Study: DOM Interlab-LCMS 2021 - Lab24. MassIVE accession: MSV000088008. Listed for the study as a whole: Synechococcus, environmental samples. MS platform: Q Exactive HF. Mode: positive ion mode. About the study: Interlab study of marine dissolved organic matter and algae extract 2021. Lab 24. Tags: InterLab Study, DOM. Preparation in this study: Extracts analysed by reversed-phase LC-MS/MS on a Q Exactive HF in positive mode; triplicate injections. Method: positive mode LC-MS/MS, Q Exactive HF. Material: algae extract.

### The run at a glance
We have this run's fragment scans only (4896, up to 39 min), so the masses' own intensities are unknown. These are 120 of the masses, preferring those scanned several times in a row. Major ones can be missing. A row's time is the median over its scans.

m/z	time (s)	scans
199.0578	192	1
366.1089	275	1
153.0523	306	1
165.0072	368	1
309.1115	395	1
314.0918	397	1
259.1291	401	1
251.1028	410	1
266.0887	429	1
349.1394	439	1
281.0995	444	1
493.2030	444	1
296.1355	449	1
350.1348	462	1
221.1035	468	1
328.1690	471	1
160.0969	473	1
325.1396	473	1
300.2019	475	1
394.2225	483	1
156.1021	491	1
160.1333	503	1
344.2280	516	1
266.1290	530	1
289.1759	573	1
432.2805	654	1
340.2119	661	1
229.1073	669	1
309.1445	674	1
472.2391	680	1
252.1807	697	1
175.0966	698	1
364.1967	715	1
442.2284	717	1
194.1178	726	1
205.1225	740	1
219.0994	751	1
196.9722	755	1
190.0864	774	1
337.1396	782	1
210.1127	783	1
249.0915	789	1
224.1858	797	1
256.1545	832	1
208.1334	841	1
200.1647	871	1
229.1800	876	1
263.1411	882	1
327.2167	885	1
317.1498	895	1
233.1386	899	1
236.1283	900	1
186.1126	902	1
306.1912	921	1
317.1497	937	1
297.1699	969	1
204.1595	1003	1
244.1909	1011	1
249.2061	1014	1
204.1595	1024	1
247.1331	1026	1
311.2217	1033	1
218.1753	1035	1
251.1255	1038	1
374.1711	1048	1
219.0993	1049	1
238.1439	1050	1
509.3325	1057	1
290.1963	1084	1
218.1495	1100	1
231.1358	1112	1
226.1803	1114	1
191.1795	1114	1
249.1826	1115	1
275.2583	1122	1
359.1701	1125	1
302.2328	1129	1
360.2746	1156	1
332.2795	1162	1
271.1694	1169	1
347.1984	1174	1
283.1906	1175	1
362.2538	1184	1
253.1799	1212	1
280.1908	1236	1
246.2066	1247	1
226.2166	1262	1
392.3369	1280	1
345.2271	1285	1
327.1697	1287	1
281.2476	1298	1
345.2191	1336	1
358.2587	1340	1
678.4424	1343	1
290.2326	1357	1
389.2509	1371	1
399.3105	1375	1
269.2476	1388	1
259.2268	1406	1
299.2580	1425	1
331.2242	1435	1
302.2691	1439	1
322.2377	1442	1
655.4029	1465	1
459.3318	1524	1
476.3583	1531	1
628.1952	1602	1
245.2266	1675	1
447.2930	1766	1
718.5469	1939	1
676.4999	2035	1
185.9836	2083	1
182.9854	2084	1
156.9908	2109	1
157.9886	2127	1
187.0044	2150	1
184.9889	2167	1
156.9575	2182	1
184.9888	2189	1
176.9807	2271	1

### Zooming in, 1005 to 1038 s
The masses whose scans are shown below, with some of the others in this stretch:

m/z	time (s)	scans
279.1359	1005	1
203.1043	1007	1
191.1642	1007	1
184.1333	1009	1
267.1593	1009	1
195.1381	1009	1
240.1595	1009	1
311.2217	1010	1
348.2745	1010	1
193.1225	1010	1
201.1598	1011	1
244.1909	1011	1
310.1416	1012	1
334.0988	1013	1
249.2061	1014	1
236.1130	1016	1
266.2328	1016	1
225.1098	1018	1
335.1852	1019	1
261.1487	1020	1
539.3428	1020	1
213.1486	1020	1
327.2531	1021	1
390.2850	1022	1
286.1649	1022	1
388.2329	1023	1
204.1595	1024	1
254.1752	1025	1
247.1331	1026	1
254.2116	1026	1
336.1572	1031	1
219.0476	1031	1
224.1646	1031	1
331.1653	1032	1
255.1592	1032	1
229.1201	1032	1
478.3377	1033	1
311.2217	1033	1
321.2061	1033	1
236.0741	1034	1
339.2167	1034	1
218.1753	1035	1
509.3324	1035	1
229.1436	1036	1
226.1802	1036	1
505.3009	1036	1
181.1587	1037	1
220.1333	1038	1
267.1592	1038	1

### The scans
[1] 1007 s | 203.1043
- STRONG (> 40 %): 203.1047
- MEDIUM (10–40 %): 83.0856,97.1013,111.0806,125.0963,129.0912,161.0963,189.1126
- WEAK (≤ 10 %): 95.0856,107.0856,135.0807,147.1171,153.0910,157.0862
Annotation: Ion formula C11H16NaO2+; adduct and structure open. This ion alone may not settle the call. (p = 0.96).
Fragment ions:
  m/z 83.0856 C6H11+
  m/z 95.0856 C7H11+
  m/z 97.1013 C7H13+
  m/z 107.0856 C8H11+
  m/z 111.0806 C7H11O+
  m/z 125.0963 C8H13O+
  m/z 129.0912 C7H13O2+
  m/z 135.0807 C9H11O+
  m/z 153.0910 C9H13O2+
  m/z 161.0963 C11H13O+
  m/z 203.1047 C11H16NaO2+ precursor

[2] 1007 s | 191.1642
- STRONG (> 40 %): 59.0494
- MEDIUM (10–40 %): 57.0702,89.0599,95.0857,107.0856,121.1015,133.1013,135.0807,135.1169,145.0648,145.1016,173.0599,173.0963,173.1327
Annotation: C10H23O3+; most likely C10H22O3 as [M+H]+. No structure assigned. (p = 0.82).
Fragment ions:
  m/z 57.0702 C4H9+
  m/z 59.0494 C3H7O+
  m/z 89.0599 C4H9O2+
  m/z 95.0857 C7H11+
  m/z 107.0856 C8H11+
Possible structures for C10H22O3 [M+H]+ (probability):
  1-(1-butoxypropan-2-yloxy)propan-2-ol, CCCCOCC(C)OCC(C)O, p=18%
  not listed, p=82%

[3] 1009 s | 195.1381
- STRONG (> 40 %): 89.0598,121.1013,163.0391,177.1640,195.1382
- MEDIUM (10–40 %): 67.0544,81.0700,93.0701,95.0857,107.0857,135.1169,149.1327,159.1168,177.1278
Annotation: Ion formula C12H19O2+; adduct and structure open. (p = 1.00).
Fragment ions:
  m/z 67.0544 C5H7+
  m/z 81.0700 C6H9+
  m/z 93.0701 C7H9+
  m/z 95.0857 C7H11+
  m/z 107.0857 C8H11+
  m/z 135.1169 C10H15+
  m/z 149.1327 C11H17+
  m/z 159.1168 C12H15+
  m/z 177.1278 C12H17O+
  m/z 195.1382 C12H19O2+ precursor

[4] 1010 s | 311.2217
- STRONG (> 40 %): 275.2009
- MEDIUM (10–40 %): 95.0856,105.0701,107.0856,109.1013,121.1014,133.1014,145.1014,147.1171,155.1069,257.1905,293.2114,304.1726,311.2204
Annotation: Ion formula C18H31O4+; adduct and structure open. (p = 1.00). Class: Fatty Acyls.
Fragment ions:
  m/z 95.0856 C7H11+
  m/z 105.0701 C8H9+
  m/z 107.0856 C8H11+
  m/z 109.1013 C8H13+
  m/z 133.1014 C10H13+
  m/z 145.1014 C11H13+
  m/z 147.1171 C11H15+
  m/z 155.1069 C9H15O2+
  m/z 257.1905 C18H25O+
  m/z 275.2009 C18H27O2+
  m/z 293.2114 C18H29O3+
  m/z 311.2204 C18H31O4+ precursor

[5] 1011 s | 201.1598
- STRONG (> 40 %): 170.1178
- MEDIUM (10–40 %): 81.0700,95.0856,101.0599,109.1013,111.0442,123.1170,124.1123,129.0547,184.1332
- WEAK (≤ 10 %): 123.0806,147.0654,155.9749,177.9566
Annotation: C10H21N2O2+; most likely C10H20N2O2 as [M+H]+. No structure assigned. (p = 0.78).
Fragment ions:
  m/z 81.0700 C6H9+
  m/z 95.0856 C7H11+
  m/z 101.0599 C5H9O2+
  m/z 109.1013 C8H13+
  m/z 123.0806 C8H11O+
  m/z 123.1170 C9H15+
  m/z 124.1123 C8H14N+
  m/z 170.1178 C9H16NO2+
  m/z 184.1332 C10H18NO2+

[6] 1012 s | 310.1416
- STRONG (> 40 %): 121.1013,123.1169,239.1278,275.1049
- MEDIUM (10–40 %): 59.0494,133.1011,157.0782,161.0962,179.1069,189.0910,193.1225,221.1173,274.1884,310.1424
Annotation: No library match. No confident formula. Losses from the precursor: H2O + NH3 to 275.1049. Small ions: 133.1011 C10H13+, 123.1169 C9H15+, 59.0494 C3H7O+.

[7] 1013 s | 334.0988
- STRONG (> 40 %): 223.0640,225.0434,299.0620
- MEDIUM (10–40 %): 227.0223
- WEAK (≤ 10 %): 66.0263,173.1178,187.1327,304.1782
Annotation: Likely siloxane background ion. (p = 0.95)

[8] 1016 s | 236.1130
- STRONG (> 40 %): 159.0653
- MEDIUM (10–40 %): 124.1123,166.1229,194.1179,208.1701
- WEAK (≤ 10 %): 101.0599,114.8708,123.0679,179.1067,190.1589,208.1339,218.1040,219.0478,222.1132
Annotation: C9H18NO6+; most likely C9H14O6 as [M+NH4]+. No structure assigned. This scan alone may not settle the call. (p = 0.89).
Fragment ions:
  m/z 101.0599 C5H9O2+
  m/z 159.0653 C7H11O4+
Possible structures for C9H14O6 [M+NH4]+ (probability):
  triacetin, CC(=O)OCC(COC(C)=O)OC(C)=O, p=29%
  1,1-diacetyloxypropan-2-yl acetate, CC(=O)OC(C)C(OC(C)=O)OC(C)=O, p=8%
  not listed, p=63%

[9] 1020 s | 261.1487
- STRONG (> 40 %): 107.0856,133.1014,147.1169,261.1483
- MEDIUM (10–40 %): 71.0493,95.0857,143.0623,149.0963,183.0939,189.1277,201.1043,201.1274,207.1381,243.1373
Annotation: Ion formula C16H21O3+; adduct and structure open. (p = 1.00).
Fragment ions:
  m/z 71.0493 C4H7O+
  m/z 95.0857 C7H11+
  m/z 107.0856 C8H11+
  m/z 133.1014 C10H13+
  m/z 147.1169 C11H15+
  m/z 149.0963 C10H13O+
  m/z 189.1277 C13H17O+
  m/z 201.1274 C14H17O+
  m/z 207.1381 C13H19O2+
  m/z 243.1373 C16H19O2+
  m/z 261.1483 C16H21O3+ precursor

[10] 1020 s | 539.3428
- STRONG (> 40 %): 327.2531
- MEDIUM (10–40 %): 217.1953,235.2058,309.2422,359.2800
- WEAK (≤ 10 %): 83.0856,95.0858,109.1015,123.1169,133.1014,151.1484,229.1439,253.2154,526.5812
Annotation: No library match. No confident formula. Losses from the precursor: C6H12O6 to 359.2800. Small ions: 151.1484 C11H19+, 133.1014 C10H13+, 123.1169 C9H15+, 109.1015 C8H13+, 95.0858 C7H11+, 83.0856 C6H11+.

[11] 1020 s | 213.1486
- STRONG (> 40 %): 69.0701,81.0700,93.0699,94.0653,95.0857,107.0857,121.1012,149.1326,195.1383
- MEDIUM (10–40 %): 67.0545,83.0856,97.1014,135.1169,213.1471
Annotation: Ion formula C12H21O3+; adduct and structure open. Possibly formed in the source. (p = 1.00).
Fragment ions:
  m/z 67.0545 C5H7+
  m/z 69.0701 C5H9+
  m/z 81.0700 C6H9+
  m/z 83.0856 C6H11+
  m/z 93.0699 C7H9+
  m/z 95.0857 C7H11+
  m/z 97.1014 C7H13+
  m/z 107.0857 C8H11+
  m/z 135.1169 C10H15+
  m/z 149.1326 C11H17+
  m/z 195.1383 C12H19O2+
  m/z 213.1471 C12H21O3+ precursor

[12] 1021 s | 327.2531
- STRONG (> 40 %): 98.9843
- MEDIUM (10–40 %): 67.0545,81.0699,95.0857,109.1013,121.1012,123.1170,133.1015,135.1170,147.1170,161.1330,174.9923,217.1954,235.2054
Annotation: Ion formula C19H35O4+; adduct and structure open. (p = 0.99).
Fragment ions:
  m/z 67.0545 C5H7+
  m/z 81.0699 C6H9+
  m/z 95.0857 C7H11+
  m/z 109.1013 C8H13+
  m/z 123.1170 C9H15+
  m/z 133.1015 C10H13+
  m/z 135.1170 C10H15+
  m/z 147.1170 C11H15+
  m/z 161.1330 C12H17+
  m/z 217.1954 C16H25+
  m/z 235.2054 C16H27O+

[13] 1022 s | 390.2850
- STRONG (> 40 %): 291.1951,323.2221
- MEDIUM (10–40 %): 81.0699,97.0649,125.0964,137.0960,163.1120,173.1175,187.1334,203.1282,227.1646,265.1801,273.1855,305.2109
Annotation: C20H40NO6+; most likely C20H36O6 as [M+NH4]+. No structure assigned. (p = 0.88).
Fragment ions:
  m/z 81.0699 C6H9+
  m/z 97.0649 C6H9O+
  m/z 125.0964 C8H13O+
  m/z 137.0960 C9H13O+
  m/z 163.1120 C11H15O+
  m/z 173.1175 C9H17O3+
  m/z 187.1334 C10H19O3+
  m/z 203.1282 C10H19O4+
  m/z 227.1646 C13H23O3+
  m/z 273.1855 C18H25O2+
  m/z 291.1951 C18H27O3+
  m/z 305.2109 C19H29O3+
  m/z 323.2221 C19H31O4+

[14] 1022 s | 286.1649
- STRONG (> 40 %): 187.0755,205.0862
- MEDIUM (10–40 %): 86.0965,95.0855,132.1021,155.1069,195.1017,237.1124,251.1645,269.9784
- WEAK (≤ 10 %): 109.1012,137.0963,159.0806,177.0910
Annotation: Best ion formula, uncertain: C14H24NO5+. (p = 0.68).
Fragment ions:
  m/z 86.0965 C5H12N+
  m/z 95.0855 C7H11+
  m/z 109.1012 C8H13+
  m/z 132.1021 C6H14NO2+
  m/z 137.0963 C9H13O+
  m/z 155.1069 C9H15O2+
  m/z 159.0806 C11H11O+
  m/z 177.0910 C11H13O2+
  m/z 187.0755 C12H11O2+
  m/z 195.1017 C11H15O3+
  m/z 205.0862 C12H13O3+
  m/z 237.1124 C13H17O4+

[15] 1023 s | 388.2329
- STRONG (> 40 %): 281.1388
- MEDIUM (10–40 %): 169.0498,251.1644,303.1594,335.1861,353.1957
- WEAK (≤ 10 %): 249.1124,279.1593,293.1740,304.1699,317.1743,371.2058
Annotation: C19H34NO7+; most likely C19H30O7 as [M+NH4]+. No structure assigned. Some main peaks are unassigned, so the spectrum may be mixed.

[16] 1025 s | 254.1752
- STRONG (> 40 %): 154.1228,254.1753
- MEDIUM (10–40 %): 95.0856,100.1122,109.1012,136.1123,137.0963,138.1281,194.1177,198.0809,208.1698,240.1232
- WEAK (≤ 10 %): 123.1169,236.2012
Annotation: Ion formula C14H24NO3+; adduct and structure open. (p = 0.98).
Fragment ions:
  m/z 95.0856 C7H11+
  m/z 100.1122 C6H14N+
  m/z 109.1012 C8H13+
  m/z 123.1169 C9H15+
  m/z 136.1123 C9H14N+
  m/z 137.0963 C9H13O+
  m/z 138.1281 C9H16N+
  m/z 154.1228 C9H16NO+
  m/z 194.1177 C11H16NO2+
  m/z 208.1698 C13H22NO+
  m/z 254.1753 C14H24NO3+ precursor

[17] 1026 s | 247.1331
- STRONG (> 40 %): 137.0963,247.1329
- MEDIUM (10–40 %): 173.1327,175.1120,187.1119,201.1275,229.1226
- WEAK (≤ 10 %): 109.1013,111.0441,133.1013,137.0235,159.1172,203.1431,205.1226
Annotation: Ion formula C15H19O3+; adduct and structure open. (p = 1.00).
Fragment ions:
  m/z 109.1013 C8H13+
  m/z 111.0441 C6H7O2+
  m/z 133.1013 C10H13+
  m/z 137.0235 C7H5O3+
  m/z 137.0963 C9H13O+
  m/z 159.1172 C12H15+
  m/z 173.1327 C13H17+
  m/z 175.1120 C12H15O+
  m/z 187.1119 C13H15O+
  m/z 201.1275 C14H17O+
  m/z 203.1431 C14H19O+
  m/z 205.1226 C13H17O2+
  m/z 229.1226 C15H17O2+
  m/z 247.1329 C15H19O3+ precursor

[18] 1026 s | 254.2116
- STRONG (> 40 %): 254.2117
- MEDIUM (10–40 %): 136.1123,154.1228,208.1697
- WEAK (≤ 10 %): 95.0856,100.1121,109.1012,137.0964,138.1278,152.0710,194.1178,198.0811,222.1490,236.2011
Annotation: Ion formula C15H28NO2+; adduct and structure open. (p = 0.97).
Fragment ions:
  m/z 95.0856 C7H11+
  m/z 100.1121 C6H14N+
  m/z 109.1012 C8H13+
  m/z 136.1123 C9H14N+
  m/z 137.0964 C9H13O+
  m/z 138.1278 C9H16N+
  m/z 154.1228 C9H16NO+
  m/z 208.1697 C13H22NO+
  m/z 236.2011 C15H26NO+
  m/z 254.2117 C15H28NO2+ precursor

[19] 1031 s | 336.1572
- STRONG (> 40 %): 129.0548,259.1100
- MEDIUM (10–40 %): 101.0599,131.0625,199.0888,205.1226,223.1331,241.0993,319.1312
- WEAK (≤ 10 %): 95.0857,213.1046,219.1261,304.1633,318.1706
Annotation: C15H27ClNO5+; most likely C15H23ClO5 as [M+NH4]+. No structure assigned. (p = 0.77).
Fragment ions:
  m/z 95.0857 C7H11+
  m/z 101.0599 C5H9O2+
  m/z 129.0548 C6H9O3+
  m/z 131.0625 C7H12Cl+
  m/z 199.0888 C11H16ClO+
  m/z 205.1226 C13H17O2+
  m/z 213.1046 C12H18ClO+
  m/z 223.1331 C13H19O3+
  m/z 241.0993 C13H18ClO2+
  m/z 259.1100 C13H20ClO3+
  m/z 319.1312 C15H24ClO5+

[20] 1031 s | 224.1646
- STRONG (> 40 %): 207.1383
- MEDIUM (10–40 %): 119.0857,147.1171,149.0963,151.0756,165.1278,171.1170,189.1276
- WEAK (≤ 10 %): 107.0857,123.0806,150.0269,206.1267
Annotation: Ion formula C13H22NO2+; adduct and structure open. (p = 0.99).
Fragment ions:
  m/z 107.0857 C8H11+
  m/z 119.0857 C9H11+
  m/z 123.0806 C8H11O+
  m/z 147.1171 C11H15+
  m/z 149.0963 C10H13O+
  m/z 151.0756 C9H11O2+
  m/z 165.1278 C11H17O+
  m/z 171.1170 C13H15+
  m/z 189.1276 C13H17O+
  m/z 207.1383 C13H19O2+

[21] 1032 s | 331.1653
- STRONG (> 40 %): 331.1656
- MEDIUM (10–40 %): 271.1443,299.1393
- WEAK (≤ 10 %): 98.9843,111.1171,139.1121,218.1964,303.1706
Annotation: C18H23N2O4+; most likely C18H22N2O4 as [M+H]+. No structure assigned. (p = 0.89).
Fragment ions:
  m/z 111.1171 C8H15+
  m/z 139.1121 C9H15O+
  m/z 271.1443 C16H19N2O2+
  m/z 299.1393 C17H19N2O3+
  m/z 303.1706 C17H23N2O3+
  m/z 331.1656 C18H23N2O4+ precursor
Possible structures for C18H22N2O4 [M+H]+ (probability):
  CCC1=C(C)C(=O)NC1=Cc1[nH]c(C=O)c(CCC(=O)OC)c1C, p=6%
  CCC1=C(C)C(=Cc2[nH]c(C=O)c(CCC(=O)OC)c2C)NC1=O, p=4%
  not listed, p=90%

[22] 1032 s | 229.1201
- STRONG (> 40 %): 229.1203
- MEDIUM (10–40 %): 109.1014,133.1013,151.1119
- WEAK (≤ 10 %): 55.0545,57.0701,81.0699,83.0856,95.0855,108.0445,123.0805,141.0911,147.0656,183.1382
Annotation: Best ion formula, uncertain: C10H22KO3+. This ion alone may not settle the call.

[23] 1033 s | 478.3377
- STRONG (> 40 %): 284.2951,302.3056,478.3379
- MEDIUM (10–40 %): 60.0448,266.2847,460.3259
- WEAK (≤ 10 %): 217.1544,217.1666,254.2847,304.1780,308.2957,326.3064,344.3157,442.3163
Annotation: C24H48NO8+; most likely C24H47NO8 as [M+H]+. No structure assigned. (p = 0.92).
Fragment ions:
  m/z 60.0448 C2H6NO+
  m/z 254.2847 C17H36N+
  m/z 266.2847 C18H36N+
  m/z 284.2951 C18H38NO+
  m/z 302.3056 C18H40NO2+
  m/z 308.2957 C20H38NO+
  m/z 326.3064 C20H40NO2+
  m/z 344.3157 C20H42NO3+
  m/z 442.3163 C24H44NO6+
  m/z 478.3379 C24H48NO8+ precursor

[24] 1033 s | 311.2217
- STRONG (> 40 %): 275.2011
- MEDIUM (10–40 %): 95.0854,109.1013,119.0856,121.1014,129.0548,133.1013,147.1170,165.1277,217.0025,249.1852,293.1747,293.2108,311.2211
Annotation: Ion formula C18H31O4+; adduct and structure open. (p = 1.00).
Fragment ions:
  m/z 95.0854 C7H11+
  m/z 109.1013 C8H13+
  m/z 119.0856 C9H11+
  m/z 129.0548 C6H9O3+
  m/z 133.1013 C10H13+
  m/z 147.1170 C11H15+
  m/z 165.1277 C11H17O+
  m/z 249.1852 C16H25O2+
  m/z 275.2011 C18H27O2+
  m/z 293.2108 C18H29O3+
  m/z 311.2211 C18H31O4+ precursor

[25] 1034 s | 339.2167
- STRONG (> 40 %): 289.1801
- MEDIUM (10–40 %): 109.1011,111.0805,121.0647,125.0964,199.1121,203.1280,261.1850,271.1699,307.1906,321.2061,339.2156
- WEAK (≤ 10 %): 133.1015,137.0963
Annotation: Ion formula C19H31O5+; adduct and structure open. (p = 0.99).
Fragment ions:
  m/z 109.1011 C8H13+
  m/z 111.0805 C7H11O+
  m/z 121.0647 C8H9O+
  m/z 125.0964 C8H13O+
  m/z 133.1015 C10H13+
  m/z 137.0963 C9H13O+
  m/z 203.1280 C10H19O4+
  m/z 261.1850 C17H25O2+
  m/z 271.1699 C18H23O2+
  m/z 289.1801 C18H25O3+
  m/z 307.1906 C18H27O4+
  m/z 321.2061 C19H29O4+
  m/z 339.2156 C19H31O5+ precursor

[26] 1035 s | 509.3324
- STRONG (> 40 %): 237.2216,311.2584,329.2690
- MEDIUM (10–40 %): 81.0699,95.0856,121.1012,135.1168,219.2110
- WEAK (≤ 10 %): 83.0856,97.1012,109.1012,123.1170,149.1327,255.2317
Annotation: C25H49O10+; most likely C25H48O10 as [M+H]+. No structure assigned. (p = 0.99).
Fragment ions:
  m/z 81.0699 C6H9+
  m/z 83.0856 C6H11+
  m/z 95.0856 C7H11+
  m/z 97.1012 C7H13+
  m/z 109.1012 C8H13+
  m/z 123.1170 C9H15+
  m/z 135.1168 C10H15+
  m/z 149.1327 C11H17+
  m/z 219.2110 C16H27+
  m/z 237.2216 C16H29O+
  m/z 255.2317 C16H31O2+
  m/z 311.2584 C19H35O3+
  m/z 329.2690 C19H37O4+

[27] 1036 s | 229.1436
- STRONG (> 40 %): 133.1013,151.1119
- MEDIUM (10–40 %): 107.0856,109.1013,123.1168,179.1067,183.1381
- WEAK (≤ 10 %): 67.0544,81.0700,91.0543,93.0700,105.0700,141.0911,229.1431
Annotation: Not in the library, but it fragments like 10-Methoxy-10-oxodecanoic acid (COC(=O)CCCCCCCCC(=O)O) offset by +12.0000 = +C. 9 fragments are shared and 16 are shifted. That gives C12H20O4 ([M+H]+). Treat the relationship as a lead only.
Fragment ions:
  m/z 67.0544 C5H7+
  m/z 81.0700 C6H9+
  m/z 91.0543 C7H7+
  m/z 93.0700 C7H9+
  m/z 105.0700 C8H9+
  m/z 107.0856 C8H11+
  m/z 109.1013 C8H13+
  m/z 123.1168 C9H15+
  m/z 133.1013 C10H13+
  m/z 151.1119 C10H15O+
  m/z 179.1067 C11H15O2+
  m/z 183.1381 C11H19O2+
  m/z 229.1431 C12H21O4+ precursor

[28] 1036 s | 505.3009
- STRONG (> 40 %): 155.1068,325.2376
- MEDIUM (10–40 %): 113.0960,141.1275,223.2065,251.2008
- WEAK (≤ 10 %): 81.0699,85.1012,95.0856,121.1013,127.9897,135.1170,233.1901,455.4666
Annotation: Best ion formula, uncertain: C25H45O10+. This ion alone may not settle the call. (p = 0.77).
Fragment ions:
  m/z 81.0699 C6H9+
  m/z 85.1012 C6H13+
  m/z 95.0856 C7H11+
  m/z 113.0960 C7H13O+
  m/z 135.1170 C10H15+
  m/z 141.1275 C9H17O+
  m/z 155.1068 C9H15O2+
  m/z 223.2065 C15H27O+
  m/z 233.1901 C16H25O+
  m/z 251.2008 C16H27O2+
  m/z 325.2376 C19H33O4+

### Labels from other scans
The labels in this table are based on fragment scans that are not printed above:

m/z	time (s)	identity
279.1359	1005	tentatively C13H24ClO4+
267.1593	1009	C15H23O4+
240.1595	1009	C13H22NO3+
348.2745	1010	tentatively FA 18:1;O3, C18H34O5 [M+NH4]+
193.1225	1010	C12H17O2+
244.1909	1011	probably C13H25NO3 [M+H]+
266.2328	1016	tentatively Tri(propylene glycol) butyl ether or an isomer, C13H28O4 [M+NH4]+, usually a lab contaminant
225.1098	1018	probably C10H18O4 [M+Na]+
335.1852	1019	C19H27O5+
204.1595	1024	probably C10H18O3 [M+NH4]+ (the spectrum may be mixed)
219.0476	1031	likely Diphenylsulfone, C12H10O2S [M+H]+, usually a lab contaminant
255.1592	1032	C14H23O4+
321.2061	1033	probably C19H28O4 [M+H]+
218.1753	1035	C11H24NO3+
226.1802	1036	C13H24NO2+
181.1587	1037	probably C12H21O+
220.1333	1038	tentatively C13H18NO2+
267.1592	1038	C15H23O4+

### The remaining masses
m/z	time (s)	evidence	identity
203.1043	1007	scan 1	probably C11H16NaO2+
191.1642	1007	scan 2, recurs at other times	probably C10H22O3 [M+H]+ (perhaps background, or a peak's tail)
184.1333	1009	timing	probably [M+H-NH3]+ of the molecule that gives 201.1598 (C10H20N2O2)
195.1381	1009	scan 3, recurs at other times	C12H19O2+ (perhaps background, or a peak's tail)
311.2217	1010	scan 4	C18H31O4+
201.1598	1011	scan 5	probably C10H20N2O2 [M+H]+
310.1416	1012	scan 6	unlabelled
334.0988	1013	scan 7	probably a siloxane background ion
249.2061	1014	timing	probably [M+H]+ of the molecule that gives 266.2328 (tentatively Tri(propylene glycol) butyl ether or an isomer), usually a lab contaminant
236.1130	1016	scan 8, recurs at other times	probably C9H14O6 [M+NH4]+ (perhaps background, or a peak's tail)
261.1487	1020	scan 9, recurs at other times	C16H21O3+ (perhaps background, or a peak's tail)
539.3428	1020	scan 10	unlabelled
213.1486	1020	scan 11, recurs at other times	C12H21O3+ (perhaps background, or a peak's tail)
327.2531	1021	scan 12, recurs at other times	C19H35O4+ (perhaps background, or a peak's tail)
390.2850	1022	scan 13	probably C20H36O6 [M+NH4]+
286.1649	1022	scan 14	tentatively C14H24NO5+
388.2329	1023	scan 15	probably C19H30O7 [M+NH4]+ (the spectrum may be mixed)
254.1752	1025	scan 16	C14H24NO3+
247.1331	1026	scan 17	C15H19O3+
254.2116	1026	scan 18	C15H28NO2+
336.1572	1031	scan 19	probably C15H23ClO5 [M+NH4]+
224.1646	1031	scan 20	C13H22NO2+
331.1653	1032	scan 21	probably C18H22N2O4 [M+H]+
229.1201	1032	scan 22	tentatively C10H22KO3+
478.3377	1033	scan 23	probably C24H47NO8 [M+H]+
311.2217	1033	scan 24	C18H31O4+
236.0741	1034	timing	probably [M+NH4]+ of the molecule that gives 219.0476 (likely Diphenylsulfone), usually a lab contaminant
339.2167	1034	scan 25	C19H31O5+
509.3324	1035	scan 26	probably C25H48O10 [M+H]+
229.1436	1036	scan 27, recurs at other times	probably C12H20O4 [M+H]+ (perhaps background, or a peak's tail)
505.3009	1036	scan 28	tentatively C25H45O10+

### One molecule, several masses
- At 1011 s, 2 masses probably come from one molecule, C10H20N2O2: 201.1598 [M+H]+ and 184.1333 [M+H-NH3]+.
- At 1016 s, 2 masses probably come from one molecule, tentatively Tri(propylene glycol) butyl ether or an isomer (C13H28O4), usually a lab contaminant: 266.2328 [M+NH4]+ and 249.2061 [M+H]+.
- At 1031 s, 2 masses probably come from one molecule, likely Diphenylsulfone (C12H10O2S), usually a lab contaminant: 219.0476 [M+H]+ and 236.0741 [M+NH4]+.